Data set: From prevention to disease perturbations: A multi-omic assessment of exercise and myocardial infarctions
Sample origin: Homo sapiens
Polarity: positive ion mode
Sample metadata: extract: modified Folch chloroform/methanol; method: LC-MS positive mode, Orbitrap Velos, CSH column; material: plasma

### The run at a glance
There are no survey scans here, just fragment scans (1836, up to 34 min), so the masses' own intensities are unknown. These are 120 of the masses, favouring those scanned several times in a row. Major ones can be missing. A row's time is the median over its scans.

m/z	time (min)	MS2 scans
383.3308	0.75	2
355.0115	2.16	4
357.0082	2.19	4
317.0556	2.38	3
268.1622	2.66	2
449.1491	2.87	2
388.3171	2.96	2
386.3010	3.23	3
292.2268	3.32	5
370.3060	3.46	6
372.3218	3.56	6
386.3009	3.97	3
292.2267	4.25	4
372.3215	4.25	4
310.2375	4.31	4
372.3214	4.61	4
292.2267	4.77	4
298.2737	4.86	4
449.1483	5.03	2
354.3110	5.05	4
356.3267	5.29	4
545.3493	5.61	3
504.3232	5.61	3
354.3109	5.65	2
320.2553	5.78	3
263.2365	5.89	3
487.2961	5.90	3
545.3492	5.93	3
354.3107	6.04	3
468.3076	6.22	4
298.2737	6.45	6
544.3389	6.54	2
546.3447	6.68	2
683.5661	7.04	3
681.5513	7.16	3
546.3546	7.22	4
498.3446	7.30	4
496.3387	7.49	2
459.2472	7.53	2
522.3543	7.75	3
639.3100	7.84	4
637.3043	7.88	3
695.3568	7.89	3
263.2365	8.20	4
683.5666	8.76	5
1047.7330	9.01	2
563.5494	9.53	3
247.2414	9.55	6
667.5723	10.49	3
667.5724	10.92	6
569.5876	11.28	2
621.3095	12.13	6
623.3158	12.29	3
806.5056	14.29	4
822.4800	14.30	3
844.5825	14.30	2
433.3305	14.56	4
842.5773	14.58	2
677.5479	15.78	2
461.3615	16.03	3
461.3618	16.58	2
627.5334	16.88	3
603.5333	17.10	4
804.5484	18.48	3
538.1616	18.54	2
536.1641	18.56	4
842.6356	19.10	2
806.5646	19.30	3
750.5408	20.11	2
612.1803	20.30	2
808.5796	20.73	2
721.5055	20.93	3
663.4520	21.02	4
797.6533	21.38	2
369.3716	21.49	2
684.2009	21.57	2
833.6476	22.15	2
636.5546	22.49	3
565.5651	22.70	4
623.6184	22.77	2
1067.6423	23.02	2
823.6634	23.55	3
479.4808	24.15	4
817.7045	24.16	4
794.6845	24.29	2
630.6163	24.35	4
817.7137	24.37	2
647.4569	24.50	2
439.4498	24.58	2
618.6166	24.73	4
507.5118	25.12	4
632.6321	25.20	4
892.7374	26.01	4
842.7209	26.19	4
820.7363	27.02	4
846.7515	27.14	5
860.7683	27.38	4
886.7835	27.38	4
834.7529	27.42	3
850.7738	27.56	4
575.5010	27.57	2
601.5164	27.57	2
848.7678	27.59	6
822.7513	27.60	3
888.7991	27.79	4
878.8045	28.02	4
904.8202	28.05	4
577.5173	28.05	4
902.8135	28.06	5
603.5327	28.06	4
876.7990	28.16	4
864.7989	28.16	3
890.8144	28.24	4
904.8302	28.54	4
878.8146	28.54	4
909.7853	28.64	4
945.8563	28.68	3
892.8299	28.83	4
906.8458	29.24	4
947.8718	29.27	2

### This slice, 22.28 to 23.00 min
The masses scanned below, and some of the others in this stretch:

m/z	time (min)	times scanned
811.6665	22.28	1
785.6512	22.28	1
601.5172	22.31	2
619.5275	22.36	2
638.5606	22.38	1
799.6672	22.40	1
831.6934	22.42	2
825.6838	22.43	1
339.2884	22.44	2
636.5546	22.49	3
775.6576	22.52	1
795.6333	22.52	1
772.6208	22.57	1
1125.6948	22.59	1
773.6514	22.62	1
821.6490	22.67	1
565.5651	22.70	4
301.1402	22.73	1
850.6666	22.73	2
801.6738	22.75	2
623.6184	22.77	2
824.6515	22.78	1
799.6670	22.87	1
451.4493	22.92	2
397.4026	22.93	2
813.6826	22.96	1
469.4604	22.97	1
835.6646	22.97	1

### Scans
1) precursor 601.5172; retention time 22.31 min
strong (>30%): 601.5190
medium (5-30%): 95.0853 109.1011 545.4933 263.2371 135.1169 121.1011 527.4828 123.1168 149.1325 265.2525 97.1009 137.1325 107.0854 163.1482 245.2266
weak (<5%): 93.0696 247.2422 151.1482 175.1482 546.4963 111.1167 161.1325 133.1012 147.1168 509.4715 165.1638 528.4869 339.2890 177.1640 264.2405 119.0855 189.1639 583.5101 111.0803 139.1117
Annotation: Tentative composition C39H69O4+.
Annotated peaks: 93.0696 C7H9+ | 95.0853 C7H11+ | 97.1009 C7H13+ | 107.0854 C8H11+ | 109.1011 C8H13+ | 111.0803 C7H11O+ | 111.1167 C8H15+ | 119.0855 C9H11+ | 121.1011 C9H13+ | 123.1168 C9H15+ | 133.1012 C10H13+ | 135.1169 C10H15+ | 137.1325 C10H17+ | 139.1117 C9H15O+ | 147.1168 C11H15+ | 149.1325 C11H17+ | 151.1482 C11H19+ | 161.1325 C12H17+ | 163.1482 C12H19+ | 165.1638 C12H21+ | 175.1482 C13H19+ | 177.1640 C13H21+ | 189.1639 C14H21+ | 245.2266 C18H29+ | 247.2422 C18H31+ | 263.2371 C18H31O+ | 265.2525 C18H33O+ | 339.2890 C21H39O3+ | 509.4715 C36H61O+ | 527.4828 C36H63O2+ | 545.4933 C36H65O3+ | 583.5101 C39H67O3+ | 601.5190 precursor

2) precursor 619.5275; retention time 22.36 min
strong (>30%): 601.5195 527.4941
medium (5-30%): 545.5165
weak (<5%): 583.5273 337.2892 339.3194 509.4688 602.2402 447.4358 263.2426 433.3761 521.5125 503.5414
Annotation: Tentative composition C39H71O5+.
Annotated peaks: 337.2892 C25H37+ | 601.5195 C39H69O4+

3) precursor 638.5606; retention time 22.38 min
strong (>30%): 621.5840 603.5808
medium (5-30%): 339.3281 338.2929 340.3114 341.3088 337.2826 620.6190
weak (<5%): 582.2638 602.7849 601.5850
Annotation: Tentative composition C39H74NO5+. The selected precursor is its M+2 isotope peak.

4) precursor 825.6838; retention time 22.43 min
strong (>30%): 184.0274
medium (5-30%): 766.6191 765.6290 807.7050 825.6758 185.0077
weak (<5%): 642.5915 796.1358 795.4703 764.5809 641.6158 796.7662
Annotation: Tentative composition C48H94N2O6P+. This scan alone may not settle the call.

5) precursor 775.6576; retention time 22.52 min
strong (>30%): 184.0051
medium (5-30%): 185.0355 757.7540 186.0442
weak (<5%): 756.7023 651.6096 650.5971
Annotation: Tentative composition C44H90N2O6P+. The selected precursor is its M+2 isotope peak.

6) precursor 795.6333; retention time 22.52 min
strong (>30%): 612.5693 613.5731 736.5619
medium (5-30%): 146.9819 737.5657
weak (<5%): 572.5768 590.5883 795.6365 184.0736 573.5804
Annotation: Ion C44H89N2NaO6P+, likely [M+Na]+ of C44H89N2O6P; structure open. Class: Sphingolipids.
Annotated peaks: 146.9819 C2H5NaO4P+ | 736.5619 C41H80NNaO6P+ | 795.6365 precursor

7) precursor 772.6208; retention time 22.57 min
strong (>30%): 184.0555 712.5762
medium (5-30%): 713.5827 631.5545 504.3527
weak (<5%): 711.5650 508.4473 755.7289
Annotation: Tentative composition C44H87NO7P+. Some main peaks are unassigned, so the spectrum may be mixed.

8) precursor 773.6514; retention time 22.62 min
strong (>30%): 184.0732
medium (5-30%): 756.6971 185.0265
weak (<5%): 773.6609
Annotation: Ion C44H90N2O6P+, likely [M+H]+ of C44H89N2O6P; structure open. Class: Sphingolipids.
Annotated peaks: 184.0732 C5H15NO4P+ | 773.6609 precursor

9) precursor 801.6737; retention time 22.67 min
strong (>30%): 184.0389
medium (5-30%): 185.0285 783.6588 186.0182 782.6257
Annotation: Likely the lipid SM 41:2;O2 (C46H91N2O6P, [M+H]+). The selected precursor is its M+2 isotope peak.

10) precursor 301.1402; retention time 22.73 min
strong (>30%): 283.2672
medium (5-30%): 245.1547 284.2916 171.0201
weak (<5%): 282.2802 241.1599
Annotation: Tentative composition C16H22NaO4+. This scan alone may not settle the call.

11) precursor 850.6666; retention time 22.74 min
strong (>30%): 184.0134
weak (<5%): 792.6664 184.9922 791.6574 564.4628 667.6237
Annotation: Composition C50H93NO7P+; not identified further. Class: Glycerophospholipids. This scan alone may not settle the call.

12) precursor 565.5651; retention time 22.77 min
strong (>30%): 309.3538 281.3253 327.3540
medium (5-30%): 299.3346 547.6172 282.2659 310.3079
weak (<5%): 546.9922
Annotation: Composition C36H73N2O2+; not identified further. This scan alone may not settle the call. Some main peaks are unassigned, so the spectrum may be mixed.

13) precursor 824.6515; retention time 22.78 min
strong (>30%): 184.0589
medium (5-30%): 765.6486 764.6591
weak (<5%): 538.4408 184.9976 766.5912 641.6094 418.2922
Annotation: Tentative composition C48H91NO7P+. This scan alone may not settle the call.

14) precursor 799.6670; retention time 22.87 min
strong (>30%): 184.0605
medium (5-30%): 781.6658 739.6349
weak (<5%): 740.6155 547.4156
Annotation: Tentative composition C46H92N2O6P+. This scan alone may not settle the call.

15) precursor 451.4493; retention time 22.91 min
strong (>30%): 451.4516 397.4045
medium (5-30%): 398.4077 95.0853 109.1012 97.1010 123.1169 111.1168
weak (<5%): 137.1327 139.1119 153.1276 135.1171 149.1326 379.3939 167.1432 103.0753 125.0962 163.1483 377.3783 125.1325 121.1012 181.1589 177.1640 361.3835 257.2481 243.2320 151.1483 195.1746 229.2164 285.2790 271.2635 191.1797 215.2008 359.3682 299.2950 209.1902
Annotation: Formula candidates: C30H59O2+ 0.81. Assuming C30H59O2+: assigned ions: 397.4045 C26H53O2+, 379.3939 C26H51O+, 377.3783 C26H49O+, 181.1589 C12H21O+, 167.1432 C11H19O+, 163.1483 C12H19+, 153.1276 C10H17O+, 149.1326 C11H17+, 139.1119 C9H15O+, 137.1327 C10H17+, 135.1171 C10H15+, 125.1325 C9H17+, 125.0962 C8H13O+, 123.1169 C9H15+, 121.1012 C9H13+, 111.1168 C8H15+, 109.1012 C8H13+, 103.0753 C5H11O2+, 97.1010 C7H13+, 95.0853 C7H11+. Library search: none.

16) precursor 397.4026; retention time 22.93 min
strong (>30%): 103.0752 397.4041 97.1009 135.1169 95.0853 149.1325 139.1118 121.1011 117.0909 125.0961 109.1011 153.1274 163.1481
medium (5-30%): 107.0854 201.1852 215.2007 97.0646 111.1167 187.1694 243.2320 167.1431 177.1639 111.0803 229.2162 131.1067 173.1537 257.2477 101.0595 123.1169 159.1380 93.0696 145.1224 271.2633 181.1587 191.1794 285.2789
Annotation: Tentative composition C26H53O2+. Class: Fatty Acyls.
Annotated peaks: 93.0696 C7H9+ | 95.0853 C7H11+ | 97.0646 C6H9O+ | 97.1009 C7H13+ | 101.0595 C5H9O2+ | 103.0752 C5H11O2+ | 107.0854 C8H11+ | 109.1011 C8H13+ | 111.0803 C7H11O+ | 111.1167 C8H15+ | 117.0909 C6H13O2+ | 121.1011 C9H13+ | 123.1169 C9H15+ | 125.0961 C8H13O+ | 131.1067 C7H15O2+ | 135.1169 C10H15+ | 139.1118 C9H15O+ | 145.1224 C8H17O2+ | 149.1325 C11H17+ | 153.1274 C10H17O+ | 159.1380 C9H19O2+ | 163.1481 C12H19+ | 167.1431 C11H19O+ | 173.1537 C10H21O2+ | 177.1639 C13H21+ | 181.1587 C12H21O+ | 187.1694 C11H23O2+ | 191.1794 C14H23+ | 201.1852 C12H25O2+ | 215.2007 C13H27O2+ | 229.2162 C14H29O2+ | 243.2320 C15H31O2+ | 257.2477 C16H33O2+ | 271.2633 C17H35O2+ | 285.2789 C18H37O2+ | 397.4041 precursor

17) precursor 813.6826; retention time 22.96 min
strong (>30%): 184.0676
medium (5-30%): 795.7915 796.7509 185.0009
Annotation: Composition C47H94N2O6P+; not identified further.

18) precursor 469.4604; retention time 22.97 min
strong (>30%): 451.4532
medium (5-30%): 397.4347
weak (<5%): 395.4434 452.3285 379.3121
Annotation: Composition C30H61O3+; not identified further. This scan alone may not settle the call.

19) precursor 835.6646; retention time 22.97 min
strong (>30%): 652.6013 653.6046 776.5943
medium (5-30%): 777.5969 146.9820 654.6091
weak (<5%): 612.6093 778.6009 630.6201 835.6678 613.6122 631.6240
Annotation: Lipid SM 42:2;O2 (C47H93N2O6P, [M+Na]+); chains and positions are not fixed.
Annotated peaks: 146.9820 C2H5NaO4P+ | 776.5943 C44H84NNaO6P+ | 835.6678 precursor

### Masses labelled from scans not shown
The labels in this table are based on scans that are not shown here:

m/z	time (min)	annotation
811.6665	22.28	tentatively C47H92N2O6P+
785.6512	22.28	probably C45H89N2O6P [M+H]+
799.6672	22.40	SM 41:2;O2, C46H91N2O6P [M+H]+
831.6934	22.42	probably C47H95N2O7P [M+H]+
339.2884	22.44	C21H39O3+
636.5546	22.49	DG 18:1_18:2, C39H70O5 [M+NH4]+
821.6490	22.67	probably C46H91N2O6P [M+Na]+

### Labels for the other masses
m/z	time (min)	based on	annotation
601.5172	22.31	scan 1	tentatively C39H69O4+
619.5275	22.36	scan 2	tentatively C39H71O5+
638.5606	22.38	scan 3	perhaps an isotope peak of C39H74NO5+
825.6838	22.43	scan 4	tentatively C48H94N2O6P+
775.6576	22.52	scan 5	perhaps an isotope peak of C44H90N2O6P+
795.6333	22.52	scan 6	probably C44H89N2O6P [M+Na]+
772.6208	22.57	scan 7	tentatively C44H87NO7P+ (the spectrum may be mixed)
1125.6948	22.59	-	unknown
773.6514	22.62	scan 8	probably C44H89N2O6P [M+H]+
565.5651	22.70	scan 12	probably C36H73N2O2+ (the spectrum may be mixed)
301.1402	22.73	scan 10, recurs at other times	tentatively C16H22NaO4+ (perhaps background, or a peak's tail)
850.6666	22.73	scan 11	probably C50H93NO7P+
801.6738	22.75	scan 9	perhaps an isotope peak of C46H92N2O6P+
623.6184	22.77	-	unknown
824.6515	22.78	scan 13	tentatively C48H91NO7P+
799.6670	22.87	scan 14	tentatively C46H92N2O6P+
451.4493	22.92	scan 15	unknown
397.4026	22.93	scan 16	tentatively C26H53O2+
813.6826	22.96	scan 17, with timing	probably [M+H]+ of the molecule that gives 835.6646 (SM 42:2;O2)
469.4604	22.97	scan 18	probably C30H61O3+
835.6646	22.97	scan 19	SM 42:2;O2, C47H93N2O6P [M+Na]+

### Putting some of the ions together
- At 22.97 min, 2 masses probably come from one molecule, SM 42:2;O2 (C47H93N2O6P): 835.6646 [M+Na]+ and 813.6826 [M+H]+.